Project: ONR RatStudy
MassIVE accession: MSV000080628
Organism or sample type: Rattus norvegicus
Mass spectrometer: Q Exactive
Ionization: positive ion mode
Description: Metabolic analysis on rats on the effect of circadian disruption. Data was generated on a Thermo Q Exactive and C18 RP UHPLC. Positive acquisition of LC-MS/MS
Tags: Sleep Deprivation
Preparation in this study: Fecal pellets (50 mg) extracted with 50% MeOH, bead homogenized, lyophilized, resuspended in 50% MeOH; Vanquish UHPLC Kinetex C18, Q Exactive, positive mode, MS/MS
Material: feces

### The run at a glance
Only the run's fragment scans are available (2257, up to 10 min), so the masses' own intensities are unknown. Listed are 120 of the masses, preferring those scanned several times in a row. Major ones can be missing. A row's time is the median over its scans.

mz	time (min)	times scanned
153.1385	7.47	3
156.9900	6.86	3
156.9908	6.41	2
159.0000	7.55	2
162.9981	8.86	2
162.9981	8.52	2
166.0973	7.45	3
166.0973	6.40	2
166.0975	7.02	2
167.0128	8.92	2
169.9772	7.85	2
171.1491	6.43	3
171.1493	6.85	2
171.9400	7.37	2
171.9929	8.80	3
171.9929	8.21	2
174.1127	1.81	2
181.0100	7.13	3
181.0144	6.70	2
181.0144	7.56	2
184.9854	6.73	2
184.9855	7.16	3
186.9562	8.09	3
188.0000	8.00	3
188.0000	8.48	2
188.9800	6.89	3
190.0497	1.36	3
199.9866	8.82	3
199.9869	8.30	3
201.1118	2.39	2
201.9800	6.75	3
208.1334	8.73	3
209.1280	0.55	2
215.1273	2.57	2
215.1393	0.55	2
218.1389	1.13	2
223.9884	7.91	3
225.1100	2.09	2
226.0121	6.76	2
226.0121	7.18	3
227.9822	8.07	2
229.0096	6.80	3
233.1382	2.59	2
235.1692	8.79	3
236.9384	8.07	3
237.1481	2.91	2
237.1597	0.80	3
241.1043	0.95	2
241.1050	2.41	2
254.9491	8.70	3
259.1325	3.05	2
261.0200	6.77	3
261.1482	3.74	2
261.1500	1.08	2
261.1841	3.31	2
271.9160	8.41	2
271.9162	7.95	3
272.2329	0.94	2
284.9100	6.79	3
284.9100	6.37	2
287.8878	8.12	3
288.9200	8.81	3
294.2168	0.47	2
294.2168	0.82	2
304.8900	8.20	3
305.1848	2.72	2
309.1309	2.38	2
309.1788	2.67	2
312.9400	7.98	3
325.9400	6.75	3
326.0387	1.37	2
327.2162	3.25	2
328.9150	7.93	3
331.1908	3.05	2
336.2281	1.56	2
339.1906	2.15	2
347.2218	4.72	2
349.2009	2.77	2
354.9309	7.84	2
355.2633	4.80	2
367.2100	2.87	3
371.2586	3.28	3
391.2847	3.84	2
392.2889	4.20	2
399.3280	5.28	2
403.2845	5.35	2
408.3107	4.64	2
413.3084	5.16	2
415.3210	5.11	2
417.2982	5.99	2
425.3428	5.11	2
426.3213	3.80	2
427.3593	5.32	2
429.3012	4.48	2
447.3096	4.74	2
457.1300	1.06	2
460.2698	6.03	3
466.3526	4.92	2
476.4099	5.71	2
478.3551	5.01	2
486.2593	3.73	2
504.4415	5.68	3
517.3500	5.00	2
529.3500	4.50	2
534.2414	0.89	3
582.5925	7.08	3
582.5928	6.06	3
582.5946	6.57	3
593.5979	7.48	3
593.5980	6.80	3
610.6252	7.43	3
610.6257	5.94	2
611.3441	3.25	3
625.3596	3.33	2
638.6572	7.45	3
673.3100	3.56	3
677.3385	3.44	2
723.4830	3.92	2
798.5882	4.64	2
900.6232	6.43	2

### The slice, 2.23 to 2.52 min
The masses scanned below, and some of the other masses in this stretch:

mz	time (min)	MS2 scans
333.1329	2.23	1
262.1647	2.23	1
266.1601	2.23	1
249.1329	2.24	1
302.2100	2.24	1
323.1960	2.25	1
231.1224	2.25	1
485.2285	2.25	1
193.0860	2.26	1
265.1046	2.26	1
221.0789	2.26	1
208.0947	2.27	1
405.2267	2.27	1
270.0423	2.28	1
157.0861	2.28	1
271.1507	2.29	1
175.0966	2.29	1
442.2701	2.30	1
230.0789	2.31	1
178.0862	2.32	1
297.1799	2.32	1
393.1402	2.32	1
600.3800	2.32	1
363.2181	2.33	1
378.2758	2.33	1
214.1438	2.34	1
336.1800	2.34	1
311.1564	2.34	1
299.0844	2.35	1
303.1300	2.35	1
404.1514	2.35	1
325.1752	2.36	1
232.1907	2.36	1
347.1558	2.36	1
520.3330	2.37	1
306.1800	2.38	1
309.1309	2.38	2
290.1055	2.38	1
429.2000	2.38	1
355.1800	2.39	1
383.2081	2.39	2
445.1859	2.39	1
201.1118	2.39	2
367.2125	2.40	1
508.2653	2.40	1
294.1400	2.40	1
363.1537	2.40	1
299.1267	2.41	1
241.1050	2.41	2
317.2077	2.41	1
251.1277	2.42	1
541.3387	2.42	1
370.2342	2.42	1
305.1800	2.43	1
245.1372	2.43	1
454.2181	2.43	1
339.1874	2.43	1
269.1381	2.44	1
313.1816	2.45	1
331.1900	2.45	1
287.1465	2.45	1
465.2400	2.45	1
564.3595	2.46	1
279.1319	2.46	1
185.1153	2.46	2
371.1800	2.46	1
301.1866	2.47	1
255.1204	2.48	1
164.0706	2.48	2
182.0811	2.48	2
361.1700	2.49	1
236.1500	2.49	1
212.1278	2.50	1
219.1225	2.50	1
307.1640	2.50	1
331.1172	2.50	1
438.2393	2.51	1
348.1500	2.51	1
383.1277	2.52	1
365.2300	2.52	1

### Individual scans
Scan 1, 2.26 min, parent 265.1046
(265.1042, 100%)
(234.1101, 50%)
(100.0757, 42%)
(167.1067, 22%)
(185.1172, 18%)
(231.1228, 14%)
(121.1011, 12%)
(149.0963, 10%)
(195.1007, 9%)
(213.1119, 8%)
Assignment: Best ion formula, uncertain: C12H18NaO5+. Another ion of the same compound would help confirm this.

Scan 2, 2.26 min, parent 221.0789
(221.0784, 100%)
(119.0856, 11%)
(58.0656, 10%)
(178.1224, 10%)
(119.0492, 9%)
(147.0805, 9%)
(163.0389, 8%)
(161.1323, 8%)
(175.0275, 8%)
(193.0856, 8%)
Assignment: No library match. No confident formula. Fragments with one fitting formula: 119.0856 C9H11+, 58.0656 C3H8N+.

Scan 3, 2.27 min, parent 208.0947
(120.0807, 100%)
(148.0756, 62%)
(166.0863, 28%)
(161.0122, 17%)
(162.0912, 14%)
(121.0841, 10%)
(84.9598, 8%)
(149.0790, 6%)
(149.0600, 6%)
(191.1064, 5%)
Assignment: Ion C9H15NNaO3+, likely [M+Na]+ of C9H15NO3; structure open. Another ion of the same compound would help confirm this.
Peaks:
- 120.0807 = C8H10N+
- 148.0756 = C9H10NO+
- 149.0600 = C9H9O2+
- 166.0863 = C9H12NO2+

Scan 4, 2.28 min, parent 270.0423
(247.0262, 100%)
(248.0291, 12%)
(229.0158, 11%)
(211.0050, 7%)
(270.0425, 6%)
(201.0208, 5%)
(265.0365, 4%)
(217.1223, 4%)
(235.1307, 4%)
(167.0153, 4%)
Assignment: Likely iron adduct ion: FeC10H16NO4+.

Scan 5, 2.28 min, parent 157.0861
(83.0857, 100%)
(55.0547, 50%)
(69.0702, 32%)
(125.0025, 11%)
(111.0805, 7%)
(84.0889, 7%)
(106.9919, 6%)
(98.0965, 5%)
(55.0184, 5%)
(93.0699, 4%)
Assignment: The ion is C8H13O3+.
Peaks:
- 55.0184 = C3H3O+
- 55.0547 = C4H7+
- 69.0702 = C5H9+ (C3H4O3 lost)
- 83.0857 = C6H11+ (C2H2O3 lost)
- 93.0699 = C7H9+ (CH2O2 + H2O lost)
- 111.0805 = C7H11O+ (CH2O2 lost)

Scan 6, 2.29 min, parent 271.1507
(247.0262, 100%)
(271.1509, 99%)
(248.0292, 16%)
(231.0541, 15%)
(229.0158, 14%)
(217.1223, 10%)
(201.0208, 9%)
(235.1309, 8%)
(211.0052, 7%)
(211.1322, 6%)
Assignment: Likely calcium adduct ion: CaC12H27N2S+.

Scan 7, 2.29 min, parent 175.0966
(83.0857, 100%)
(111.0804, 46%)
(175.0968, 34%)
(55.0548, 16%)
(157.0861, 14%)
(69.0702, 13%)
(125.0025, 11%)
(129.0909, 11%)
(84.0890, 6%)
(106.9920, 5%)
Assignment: C8H14O4, seen as [M+H]+. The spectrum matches Suberic acid, O=C(O)CCCCCCC(=O)O (MSI level 2). Shorthand FA 8:1;O2. Isomers are not excluded. (Lipids and lipid-like molecules > Fatty Acyls).
Peaks:
- 55.0548 = C4H7+
- 69.0702 = C5H9+
- 83.0857 = C6H11+ (C2H4O4 lost)
- 111.0804 = C7H11O+ (CH2O2 + H2O lost)
- 129.0909 = C7H13O2+ (CH2O2 lost)
- 157.0861 = C8H13O3+ (H2O lost)
- 175.0968 = C8H15O4+ precursor

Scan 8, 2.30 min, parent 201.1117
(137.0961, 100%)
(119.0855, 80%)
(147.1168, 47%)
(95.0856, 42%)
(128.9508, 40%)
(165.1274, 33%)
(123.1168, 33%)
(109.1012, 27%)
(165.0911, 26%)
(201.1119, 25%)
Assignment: Ion C10H17O4+, likely [M+H]+ of C10H16O4; structure open.
Peaks:
- 95.0856 = C7H11+
- 109.1012 = C8H13+ (C2H4O4 lost)
- 119.0855 = C9H11+
- 123.1168 = C9H15+ (CH2O4 lost)
- 137.0961 = C9H13O+ (CH2O2 + H2O lost)
- 165.0911 = C10H13O2+ (2 H2O lost)
- 201.1119 = C10H17O4+ precursor

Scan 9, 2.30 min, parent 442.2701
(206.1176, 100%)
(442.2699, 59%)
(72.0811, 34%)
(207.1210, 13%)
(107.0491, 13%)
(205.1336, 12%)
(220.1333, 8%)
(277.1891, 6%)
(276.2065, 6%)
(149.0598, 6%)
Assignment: Ion C25H36N3O4+, likely [M+H]+ of C25H35N3O4; structure open. Class: Phenols.
Peaks:
- 72.0811 = C4H10N+
- 107.0491 = C7H7O+
- 149.0598 = C9H9O2+
- 205.1336 = C12H17N2O+
- 206.1176 = C12H16NO2+
- 220.1333 = C13H18NO2+
- 276.2065 = C16H26N3O+
- 442.2699 = C25H36N3O4+ precursor
Ranked candidates for C25H35N3O4 [M+H]+:
- NCCCCN(CCCNC(=O)CCc1ccc(O)cc1)C(=O)CCc1ccc(O)cc1 (in silico) (0.17)
- O=C(CCc1ccc(O)cc1)NCCCCNCCCNC(=O)CCc1ccc(O)cc1 (in silico) (0.03)
- other (0.80)

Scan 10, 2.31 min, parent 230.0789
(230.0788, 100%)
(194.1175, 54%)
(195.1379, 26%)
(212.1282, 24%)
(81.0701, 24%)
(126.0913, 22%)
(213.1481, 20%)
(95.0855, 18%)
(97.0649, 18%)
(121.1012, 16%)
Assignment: Ion C11H13NNaO3+, likely [M+Na]+ of C11H13NO3; structure open. Another ion of the same compound would help confirm this.
Peaks:
- 81.0701 = C6H9+
- 95.0855 = C7H11+
- 97.0649 = C6H9O+
- 126.0913 = C7H12NO+
- 230.0788 = C11H13NNaO3+ precursor

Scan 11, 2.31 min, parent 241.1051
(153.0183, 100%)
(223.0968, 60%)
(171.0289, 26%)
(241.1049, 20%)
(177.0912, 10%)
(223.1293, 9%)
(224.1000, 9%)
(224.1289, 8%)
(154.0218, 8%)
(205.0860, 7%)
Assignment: Ion C12H17O5+, likely [M+H]+ of C12H16O5; structure open.
Peaks:
- 153.0183 = C7H5O4+ (C5H12O lost)
- 171.0289 = C7H7O5+ (C5H10 lost)
- 177.0912 = C11H13O2+ (CH2O2 + H2O lost)
- 205.0860 = C12H13O3+ (2 H2O lost)
- 223.0968 = C12H15O4+ (H2O lost)
- 241.1049 = C12H17O5+ precursor

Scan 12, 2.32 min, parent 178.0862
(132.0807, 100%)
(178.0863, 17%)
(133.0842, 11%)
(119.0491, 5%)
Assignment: Ion C10H12NO2+, likely [M+H]+ of C10H11NO2; structure open.
Peaks:
- 119.0491 = C8H7O+ (C2H5NO lost)
- 132.0807 = C9H10N+ (CH2O2 lost)
- 178.0863 = C10H12NO2+ precursor
Ranked candidates for C10H11NO2 [M+H]+:
- 1,2,3,4-tetrahydroquinoline-2-carboxylic acid, O=C(O)C1CCc2ccccc2N1 (0.44)
- 1,2,3,4-tetrahydroquinolin-2-yl formate, O=COC1CCc2ccccc2N1 (0.04)
- other (0.52)

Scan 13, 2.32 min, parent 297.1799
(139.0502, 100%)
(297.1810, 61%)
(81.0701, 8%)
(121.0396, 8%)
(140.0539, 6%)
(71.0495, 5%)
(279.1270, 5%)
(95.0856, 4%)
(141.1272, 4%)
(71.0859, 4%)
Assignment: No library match. Ranked ion formulas (unconfirmed): C15H25N2O4+, score 0.19. Fragments with one fitting formula: 81.0701 C6H9+, 71.0495 C4H7O+.

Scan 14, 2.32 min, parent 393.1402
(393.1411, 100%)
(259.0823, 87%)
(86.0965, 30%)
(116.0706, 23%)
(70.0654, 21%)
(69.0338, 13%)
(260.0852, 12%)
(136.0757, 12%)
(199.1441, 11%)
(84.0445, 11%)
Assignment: Ion C17H21N4O7+, likely [M+H]+ of C17H20N4O7; structure open. Class: Pteridines and derivatives.
Peaks:
- 69.0338 = C4H5O+
- 70.0654 = C4H8N+
- 84.0445 = C4H6NO+
- 86.0965 = C5H12N+
- 116.0706 = C5H10NO2+
- 136.0757 = C8H10NO+
- 393.1411 = C17H21N4O7+ precursor
Ranked candidates for C17H20N4O7 [M+H]+:
- Cc1cc2nc3c(=O)[nH]c(=O)nc-3n(CC(O)C(O)C(O)CO)c2cc1CO (0.22)
- COc1cc2c(cc1C)nc1c(=O)[nH]c(=O)nc-1n2CC(O)C(O)C(O)CO (0.18)
- Cc1cc2c(cc1C)[n+]([O-])c1c(=O)[nH]c(=O)nc-1n2CC(O)C(O)C(O)CO (0.05)
- other (0.55)

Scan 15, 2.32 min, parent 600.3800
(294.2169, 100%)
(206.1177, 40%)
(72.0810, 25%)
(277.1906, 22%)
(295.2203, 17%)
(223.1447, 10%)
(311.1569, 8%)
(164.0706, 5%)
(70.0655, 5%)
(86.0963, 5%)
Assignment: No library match. No confident formula. Fragments with one fitting formula: 72.0810 C4H10N+, 70.0655 C4H8N+.

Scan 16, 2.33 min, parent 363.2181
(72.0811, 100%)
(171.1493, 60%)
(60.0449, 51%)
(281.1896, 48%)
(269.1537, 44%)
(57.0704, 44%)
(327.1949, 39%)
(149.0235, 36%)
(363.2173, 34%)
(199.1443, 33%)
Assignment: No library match. No confident formula. Fragments with one fitting formula: 72.0811 C4H10N+, 60.0449 C2H6NO+, 57.0704 C4H9+.

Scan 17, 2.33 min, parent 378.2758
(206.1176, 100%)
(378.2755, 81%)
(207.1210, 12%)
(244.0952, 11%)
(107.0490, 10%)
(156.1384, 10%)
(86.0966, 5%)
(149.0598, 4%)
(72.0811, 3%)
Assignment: Ion C21H36N3O3+, likely [M+H]+ of C21H35N3O3; structure open. Class: Phenols.
Peaks:
- 86.0966 = C5H12N+
- 107.0490 = C7H7O+
- 149.0598 = C9H9O2+
- 156.1384 = C9H18NO+
- 206.1176 = C12H16NO2+
- 378.2755 = C21H36N3O3+ precursor
Ranked candidates for C21H35N3O3 [M+H]+:
- CCCCC(=O)NCCCCNCCCNC(=O)CCc1ccc(O)cc1 (in silico) (0.14)
- other (0.86)

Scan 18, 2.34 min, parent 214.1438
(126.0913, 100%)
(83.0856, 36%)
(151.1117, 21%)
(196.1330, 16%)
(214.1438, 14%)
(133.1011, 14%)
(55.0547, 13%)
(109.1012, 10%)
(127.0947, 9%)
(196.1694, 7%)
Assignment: The ion is C11H20NO3+.
Peaks:
- 55.0547 = C4H7+
- 83.0856 = C6H11+
- 109.1012 = C8H13+
- 126.0913 = C7H12NO+ (C4H8O2 lost)
- 133.1011 = C10H13+
- 151.1117 = C10H15O+ (CH5NO2 lost)
- 196.1330 = C11H18NO2+ (H2O lost)
- 214.1438 = C11H20NO3+ precursor

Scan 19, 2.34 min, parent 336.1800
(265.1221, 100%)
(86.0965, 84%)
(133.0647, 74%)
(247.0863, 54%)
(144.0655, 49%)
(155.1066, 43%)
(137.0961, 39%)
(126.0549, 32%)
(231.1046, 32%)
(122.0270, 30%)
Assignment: The ion is C18H26NO5+. This scan alone may not settle the call.
Peaks:
- 133.0647 = C9H9O+
- 137.0961 = C9H13O+
- 155.1066 = C9H15O2+
- 231.1046 = C17H13N+•
- 265.1221 = C18H17O2+

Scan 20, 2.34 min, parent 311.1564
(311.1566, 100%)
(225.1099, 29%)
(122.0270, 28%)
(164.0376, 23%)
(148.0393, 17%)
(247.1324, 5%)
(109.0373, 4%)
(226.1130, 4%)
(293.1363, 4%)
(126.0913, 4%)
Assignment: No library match. No confident formula.

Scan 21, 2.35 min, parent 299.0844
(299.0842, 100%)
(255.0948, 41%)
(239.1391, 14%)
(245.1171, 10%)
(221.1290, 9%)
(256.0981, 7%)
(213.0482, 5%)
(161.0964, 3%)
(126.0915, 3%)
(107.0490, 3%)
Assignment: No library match. No confident formula. Neutral losses: CO2 to 255.0948.

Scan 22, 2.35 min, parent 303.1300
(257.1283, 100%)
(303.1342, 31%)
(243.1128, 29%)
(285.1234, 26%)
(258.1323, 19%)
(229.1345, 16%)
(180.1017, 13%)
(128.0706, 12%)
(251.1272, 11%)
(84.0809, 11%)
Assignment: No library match. No confident formula. Fragments with one fitting formula: 84.0809 C5H10N+.

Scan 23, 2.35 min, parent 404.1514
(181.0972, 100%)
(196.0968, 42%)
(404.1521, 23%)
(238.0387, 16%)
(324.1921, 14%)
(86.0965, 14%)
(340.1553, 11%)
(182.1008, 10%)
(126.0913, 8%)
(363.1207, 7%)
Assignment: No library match. No confident formula. Fragments with one fitting formula: 86.0965 C5H12N+.

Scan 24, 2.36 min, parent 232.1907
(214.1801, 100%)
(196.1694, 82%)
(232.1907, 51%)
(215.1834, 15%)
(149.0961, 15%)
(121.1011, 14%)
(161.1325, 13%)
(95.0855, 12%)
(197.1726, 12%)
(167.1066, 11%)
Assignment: The ion is C12H26NO3+.
Peaks:
- 95.0855 = C7H11+
- 161.1325 = C12H17+
- 196.1694 = C12H22NO+ (2 H2O lost)
- 214.1801 = C12H24NO2+ (H2O lost)
- 232.1907 = C12H26NO3+ precursor

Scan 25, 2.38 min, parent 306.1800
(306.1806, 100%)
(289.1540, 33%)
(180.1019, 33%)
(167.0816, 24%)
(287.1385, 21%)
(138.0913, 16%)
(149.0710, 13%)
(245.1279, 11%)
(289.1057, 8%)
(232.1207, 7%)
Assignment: The ion is C16H24N3O3+.
Peaks:
- 138.0913 = C8H12NO+
- 149.0710 = C8H9N2O+
- 167.0816 = C8H11N2O2+
- 180.1019 = C10H14NO2+
- 232.1207 = C13H16N2O2+•
- 245.1279 = C14H17N2O2+ (C2H7NO lost)
- 289.1540 = C16H21N2O3+ (NH3 lost)
- 306.1806 = C16H24N3O3+ precursor

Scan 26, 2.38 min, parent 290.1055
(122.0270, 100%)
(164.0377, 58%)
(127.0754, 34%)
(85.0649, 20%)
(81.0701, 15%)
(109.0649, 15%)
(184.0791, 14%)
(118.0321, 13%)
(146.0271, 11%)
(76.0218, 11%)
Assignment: Ion C12H20NO5S+, likely [M+H]+ of C12H19NO5S; structure open. Class: Carboxylic acids and derivatives.
Peaks:
- 76.0218 = C2H6NS+
- 81.0701 = C6H9+
- 85.0649 = C5H9O+
- 109.0649 = C7H9O+
- 118.0321 = C4H8NOS+
- 122.0270 = C3H8NO2S+
- 127.0754 = C7H11O2+
- 146.0271 = C5H8NO2S+
- 164.0377 = C5H10NO3S+
- 184.0791 = C9H14NOS+

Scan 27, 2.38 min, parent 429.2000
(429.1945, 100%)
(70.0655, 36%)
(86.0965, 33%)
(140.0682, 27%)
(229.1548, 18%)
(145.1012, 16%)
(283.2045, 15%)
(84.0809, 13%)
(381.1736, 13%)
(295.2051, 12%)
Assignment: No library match. No confident formula. Fragments with one fitting formula: 145.1012 C11H13+, 86.0965 C5H12N+, 84.0809 C5H10N+, 70.0655 C4H8N+. Often a marker: 86.0965 (leucine or isoleucine immonium), 84.0809 (lysine or pipecolate immonium), 70.0655 (proline immonium); isomers are possible.

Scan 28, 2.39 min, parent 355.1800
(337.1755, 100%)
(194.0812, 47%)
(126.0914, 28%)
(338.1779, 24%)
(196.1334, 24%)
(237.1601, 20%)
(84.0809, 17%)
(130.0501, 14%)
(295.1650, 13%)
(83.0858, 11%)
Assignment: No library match. No confident formula. Fragments with one fitting formula: 130.0501 C5H8NO3+, 84.0809 C5H10N+, 83.0858 C6H11+. Often a marker: 84.0809 (lysine or pipecolate immonium); isomers are possible.

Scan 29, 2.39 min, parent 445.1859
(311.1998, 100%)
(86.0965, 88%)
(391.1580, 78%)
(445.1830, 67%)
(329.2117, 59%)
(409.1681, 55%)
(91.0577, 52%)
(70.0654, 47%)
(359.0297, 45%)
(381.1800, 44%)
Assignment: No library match. No confident formula. Fragments with one fitting formula: 86.0965 C5H12N+, 70.0654 C4H8N+. Often a marker: 86.0965 (leucine or isoleucine immonium), 70.0654 (proline immonium); isomers are possible.

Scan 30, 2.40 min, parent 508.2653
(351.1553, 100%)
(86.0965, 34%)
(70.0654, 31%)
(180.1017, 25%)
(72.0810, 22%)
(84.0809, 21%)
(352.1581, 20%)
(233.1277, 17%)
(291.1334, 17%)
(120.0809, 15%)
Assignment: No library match. Ranked ion formulas (unconfirmed): C25H38N3O8+, score 0.09. Fragments with one fitting formula: 120.0809 C8H10N+, 86.0965 C5H12N+, 84.0809 C5H10N+, 72.0810 C4H10N+, 70.0654 C4H8N+. Often a marker: 120.0809 (phenylalanine immonium), 86.0965 (leucine or isoleucine immonium), 84.0809 (lysine or pipecolate immonium); isomers are possible.

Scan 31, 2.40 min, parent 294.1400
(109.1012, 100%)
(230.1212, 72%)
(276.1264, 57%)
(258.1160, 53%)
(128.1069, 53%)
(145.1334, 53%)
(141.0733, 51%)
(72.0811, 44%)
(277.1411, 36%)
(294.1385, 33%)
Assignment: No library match. No confident formula. Fragments with one fitting formula: 72.0811 C4H10N+.

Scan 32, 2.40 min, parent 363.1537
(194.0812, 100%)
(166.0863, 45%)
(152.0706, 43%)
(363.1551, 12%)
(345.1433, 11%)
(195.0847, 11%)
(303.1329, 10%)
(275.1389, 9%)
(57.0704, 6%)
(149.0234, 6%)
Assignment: Ion C18H23N2O6+, likely [M+H]+ of C18H22N2O6; structure open.
Peaks:
- 57.0704 = C4H9+
- 149.0234 = C8H5O3+
- 152.0706 = C8H10NO2+
- 166.0863 = C9H12NO2+
- 194.0812 = C10H12NO3+
- 275.1389 = C15H19N2O3+ (C3H4O3 lost)
- 303.1329 = C16H19N2O4+ (C2H4O2 lost)
- 345.1433 = C18H21N2O5+ (H2O lost)
- 363.1551 = C18H23N2O6+ precursor

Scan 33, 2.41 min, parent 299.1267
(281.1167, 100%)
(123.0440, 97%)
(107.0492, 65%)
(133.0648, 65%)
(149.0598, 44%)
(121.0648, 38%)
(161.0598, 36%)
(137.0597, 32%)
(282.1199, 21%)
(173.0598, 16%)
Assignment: Ion C18H19O4+, likely [M+H]+ of C18H18O4; structure open.
Peaks:
- 107.0492 = C7H7O+
- 121.0648 = C8H9O+
- 123.0440 = C7H7O2+
- 133.0648 = C9H9O+
- 137.0597 = C8H9O2+
- 149.0598 = C9H9O2+
- 161.0598 = C10H9O2+
- 173.0598 = C11H9O2+
- 281.1167 = C18H17O3+ (H2O lost)
Ranked candidates for C18H18O4 [M+H]+:
- Enterolactone, O=C1OCC(Cc2cccc(O)c2)C1Cc1cccc(O)c1 (0.40)
- other (0.60)

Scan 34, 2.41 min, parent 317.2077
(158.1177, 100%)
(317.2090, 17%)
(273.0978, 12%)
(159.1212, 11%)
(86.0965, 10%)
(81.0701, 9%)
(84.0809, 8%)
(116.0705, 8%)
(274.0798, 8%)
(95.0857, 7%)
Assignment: Ion C15H29N2O5+, likely [M+H]+ of C15H28N2O5; structure open. Class: Carboxylic acids and derivatives.
Peaks:
- 81.0701 = C6H9+
- 84.0809 = C5H10N+
- 86.0965 = C5H12N+
- 95.0857 = C7H11+
- 116.0705 = C5H10NO2+
- 158.1177 = C8H16NO2+
- 317.2090 = C15H29N2O5+ precursor

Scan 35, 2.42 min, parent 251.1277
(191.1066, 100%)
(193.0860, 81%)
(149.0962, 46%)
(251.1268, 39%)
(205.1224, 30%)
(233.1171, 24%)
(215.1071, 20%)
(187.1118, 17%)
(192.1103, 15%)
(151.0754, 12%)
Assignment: The ion is C14H19O4+.
Peaks:
- 149.0962 = C10H13O+
- 151.0754 = C9H11O2+
- 187.1118 = C13H15O+ (CH2O2 + H2O lost)
- 191.1066 = C12H15O2+ (C2H4O2 lost)
- 193.0860 = C11H13O3+ (C3H6O lost)
- 205.1224 = C13H17O2+ (CH2O2 lost)
- 215.1071 = C14H15O2+ (2 H2O lost)
- 233.1171 = C14H17O3+ (H2O lost)
- 251.1268 = C14H19O4+ precursor

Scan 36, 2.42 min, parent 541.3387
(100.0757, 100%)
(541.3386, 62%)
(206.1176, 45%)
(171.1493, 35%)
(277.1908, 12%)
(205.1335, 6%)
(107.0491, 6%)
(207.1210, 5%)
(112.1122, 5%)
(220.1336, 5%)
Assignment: Ion C30H45N4O5+, likely [M+H]+ of C30H44N4O5; structure open. Class: Phenols.
Peaks:
- 100.0757 = C5H10NO+
- 107.0491 = C7H7O+
- 112.1122 = C7H14N+
- 171.1493 = C9H19N2O+
- 205.1335 = C12H17N2O+
- 206.1176 = C12H16NO2+
- 220.1336 = C13H18NO2+
- 277.1908 = C16H25N2O2+
- 541.3386 = C30H45N4O5+ precursor
Ranked candidates for C30H44N4O5 [M+H]+:
- CC(=O)NCCCNCCCCN(CCCNC(=O)CCc1ccc(O)cc1)C(=O)CCc1ccc(O)cc1 (in silico) (0.20)
- other (0.80)

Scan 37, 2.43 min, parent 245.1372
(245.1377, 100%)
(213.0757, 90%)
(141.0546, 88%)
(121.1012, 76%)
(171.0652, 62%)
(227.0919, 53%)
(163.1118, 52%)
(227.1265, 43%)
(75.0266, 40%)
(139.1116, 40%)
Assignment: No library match. No confident formula. Neutral losses: H2O to 227.1265.

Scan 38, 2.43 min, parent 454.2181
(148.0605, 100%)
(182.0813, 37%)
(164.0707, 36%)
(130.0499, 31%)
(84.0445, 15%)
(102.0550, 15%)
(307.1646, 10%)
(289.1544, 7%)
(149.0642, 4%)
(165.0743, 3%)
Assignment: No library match. Ranked ion formulas (unconfirmed): C21H32N3O8+, score 0.16. Fragments with one fitting formula: 130.0499 C5H8NO3+, 102.0550 C4H8NO2+, 84.0445 C4H6NO+. Often a marker: 84.0445 (glutamate or glutamine fragment); isomers are possible.

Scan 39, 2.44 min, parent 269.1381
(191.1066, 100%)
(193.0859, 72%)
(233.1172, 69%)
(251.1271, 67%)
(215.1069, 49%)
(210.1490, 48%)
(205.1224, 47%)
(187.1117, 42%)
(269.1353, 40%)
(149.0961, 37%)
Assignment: The ion is best explained as C14H21O5+.
Peaks:
- 149.0961 = C10H13O+
- 187.1117 = C13H15O+
- 191.1066 = C12H15O2+ (C2H6O3 lost)
- 193.0859 = C11H13O3+ (C3H8O2 lost)
- 205.1224 = C13H17O2+ (CH2O2 + H2O lost)
- 215.1069 = C14H15O2+ (3 H2O lost)
- 233.1172 = C14H17O3+ (2 H2O lost)
- 251.1271 = C14H19O4+ (H2O lost)
- 269.1353 = C14H21O5+ precursor

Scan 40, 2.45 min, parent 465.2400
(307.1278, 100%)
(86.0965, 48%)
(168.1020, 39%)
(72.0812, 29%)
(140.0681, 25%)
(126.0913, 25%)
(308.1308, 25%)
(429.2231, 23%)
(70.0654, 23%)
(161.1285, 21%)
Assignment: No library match. No confident formula. Fragments with one fitting formula: 86.0965 C5H12N+, 72.0812 C4H10N+, 70.0654 C4H8N+. Often a marker: 86.0965 (leucine or isoleucine immonium), 70.0654 (proline immonium); isomers are possible.

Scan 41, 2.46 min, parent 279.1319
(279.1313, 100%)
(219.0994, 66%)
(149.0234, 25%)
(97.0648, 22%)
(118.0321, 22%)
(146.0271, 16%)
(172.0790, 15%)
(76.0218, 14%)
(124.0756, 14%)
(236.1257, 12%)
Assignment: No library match. No confident formula. Neutral losses: HNCO to 236.1257.

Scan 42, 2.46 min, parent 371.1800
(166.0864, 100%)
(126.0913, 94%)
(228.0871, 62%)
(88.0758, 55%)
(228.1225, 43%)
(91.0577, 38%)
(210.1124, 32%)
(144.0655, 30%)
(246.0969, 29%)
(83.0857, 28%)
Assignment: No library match. No confident formula. Fragments with one fitting formula: 144.0655 C6H10NO3+, 88.0758 C4H10NO+, 83.0857 C6H11+.

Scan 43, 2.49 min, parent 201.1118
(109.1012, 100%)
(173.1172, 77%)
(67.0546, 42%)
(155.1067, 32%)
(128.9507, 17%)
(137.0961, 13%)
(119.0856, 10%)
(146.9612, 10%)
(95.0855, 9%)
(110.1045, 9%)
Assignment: The ion is C10H17O4+. Possibly formed in the source.
Peaks:
- 67.0546 = C5H7+
- 95.0855 = C7H11+
- 109.1012 = C8H13+ (C2H4O4 lost)
- 119.0856 = C9H11+
- 137.0961 = C9H13O+ (CH2O2 + H2O lost)
- 155.1067 = C9H15O2+ (CH2O2 lost)
- 173.1172 = C9H17O3+ (CO lost)

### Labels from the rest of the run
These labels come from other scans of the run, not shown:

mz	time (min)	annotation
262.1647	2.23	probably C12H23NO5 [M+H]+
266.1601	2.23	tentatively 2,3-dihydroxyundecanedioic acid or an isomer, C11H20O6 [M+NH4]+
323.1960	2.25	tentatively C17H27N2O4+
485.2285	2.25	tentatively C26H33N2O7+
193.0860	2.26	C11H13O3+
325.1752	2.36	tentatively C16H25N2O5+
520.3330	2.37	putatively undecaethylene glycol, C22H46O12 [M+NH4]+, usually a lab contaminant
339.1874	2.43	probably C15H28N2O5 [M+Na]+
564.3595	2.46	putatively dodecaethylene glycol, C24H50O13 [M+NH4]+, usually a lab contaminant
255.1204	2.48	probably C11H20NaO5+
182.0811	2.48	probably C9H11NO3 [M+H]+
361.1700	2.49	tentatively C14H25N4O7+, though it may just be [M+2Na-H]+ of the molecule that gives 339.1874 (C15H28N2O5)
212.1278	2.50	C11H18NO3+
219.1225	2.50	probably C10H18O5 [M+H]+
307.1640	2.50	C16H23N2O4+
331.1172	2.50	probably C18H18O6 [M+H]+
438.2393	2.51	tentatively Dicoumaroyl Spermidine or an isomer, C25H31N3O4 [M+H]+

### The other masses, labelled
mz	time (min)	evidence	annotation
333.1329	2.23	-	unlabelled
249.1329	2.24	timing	probably [M+H]+ of the molecule that gives 266.1601 (tentatively 2,3-dihydroxyundecanedioic acid or an isomer)
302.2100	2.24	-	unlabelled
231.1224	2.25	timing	probably [M+H-H2O]+ of the molecule that gives 266.1601 (tentatively 2,3-dihydroxyundecanedioic acid or an isomer)
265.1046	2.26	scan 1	tentatively C12H18NaO5+
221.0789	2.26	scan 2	unlabelled
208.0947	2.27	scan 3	probably C9H15NO3 [M+Na]+
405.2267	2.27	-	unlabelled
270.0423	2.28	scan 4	probably an iron adduct ion
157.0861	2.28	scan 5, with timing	probably [M+H-H2O]+ of the molecule that gives 175.0966 (putatively Suberic acid)
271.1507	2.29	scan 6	probably a calcium adduct ion
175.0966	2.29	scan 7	putatively Suberic acid, C8H14O4 [M+H]+
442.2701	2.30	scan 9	probably C25H35N3O4 [M+H]+
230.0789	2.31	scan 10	probably C11H13NO3 [M+Na]+
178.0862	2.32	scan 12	probably C10H11NO2 [M+H]+
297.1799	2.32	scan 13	unlabelled
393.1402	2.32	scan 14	probably C17H20N4O7 [M+H]+
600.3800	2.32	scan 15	unlabelled
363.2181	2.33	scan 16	unlabelled
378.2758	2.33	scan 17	probably C21H35N3O3 [M+H]+
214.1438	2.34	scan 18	C11H20NO3+
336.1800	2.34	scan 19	probably C18H26NO5+
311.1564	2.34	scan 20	unlabelled
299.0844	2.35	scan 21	unlabelled
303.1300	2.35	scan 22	unlabelled
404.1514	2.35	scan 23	unlabelled
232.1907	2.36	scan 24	C12H26NO3+
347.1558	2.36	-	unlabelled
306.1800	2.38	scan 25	C16H24N3O3+
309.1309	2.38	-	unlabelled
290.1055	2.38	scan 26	probably C12H19NO5S [M+H]+
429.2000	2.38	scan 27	unlabelled
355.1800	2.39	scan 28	unlabelled
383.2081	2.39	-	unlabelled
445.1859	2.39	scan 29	unlabelled
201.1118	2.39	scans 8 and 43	probably C10H16O4 [M+H]+
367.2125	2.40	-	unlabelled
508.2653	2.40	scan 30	unlabelled
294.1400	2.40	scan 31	unlabelled
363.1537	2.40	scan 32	probably C18H22N2O6 [M+H]+
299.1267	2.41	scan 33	probably C18H18O4 [M+H]+
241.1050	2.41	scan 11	probably C12H16O5 [M+H]+
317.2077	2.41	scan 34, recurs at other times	probably C15H28N2O5 [M+H]+ (perhaps background, or a peak's tail)
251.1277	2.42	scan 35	C14H19O4+
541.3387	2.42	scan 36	probably C30H44N4O5 [M+H]+
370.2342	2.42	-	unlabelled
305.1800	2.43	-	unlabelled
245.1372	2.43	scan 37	unlabelled
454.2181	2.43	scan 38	unlabelled
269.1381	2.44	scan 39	C14H21O5+
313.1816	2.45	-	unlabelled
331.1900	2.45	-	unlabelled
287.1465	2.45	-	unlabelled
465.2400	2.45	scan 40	unlabelled
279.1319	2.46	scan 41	unlabelled
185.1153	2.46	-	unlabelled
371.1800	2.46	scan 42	unlabelled
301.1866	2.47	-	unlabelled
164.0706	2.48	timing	probably [M+H-H2O]+ of the molecule that gives 182.0811 (C9H11NO3)
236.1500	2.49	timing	probably [M+NH4]+ of the molecule that gives 219.1225 (C10H18O5)
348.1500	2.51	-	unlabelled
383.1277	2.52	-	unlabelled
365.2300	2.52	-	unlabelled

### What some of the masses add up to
- At 2.23 min, 3 masses probably come from one molecule, tentatively 2,3-dihydroxyundecanedioic acid or an isomer (C11H20O6): 266.1601 [M+NH4]+, 249.1329 [M+H]+ and 231.1224 [M+H-H2O]+.
- At 2.29 min, 2 masses probably come from one molecule, putatively Suberic acid (C8H14O4): 175.0966 [M+H]+ and 157.0861 [M+H-H2O]+.
- At 2.48 min, 2 masses probably come from one molecule, C9H11NO3: 182.0811 [M+H]+ and 164.0706 [M+H-H2O]+.
- At 2.50 min, 2 masses probably come from one molecule, C10H18O5: 219.1225 [M+H]+ and 236.1500 [M+NH4]+.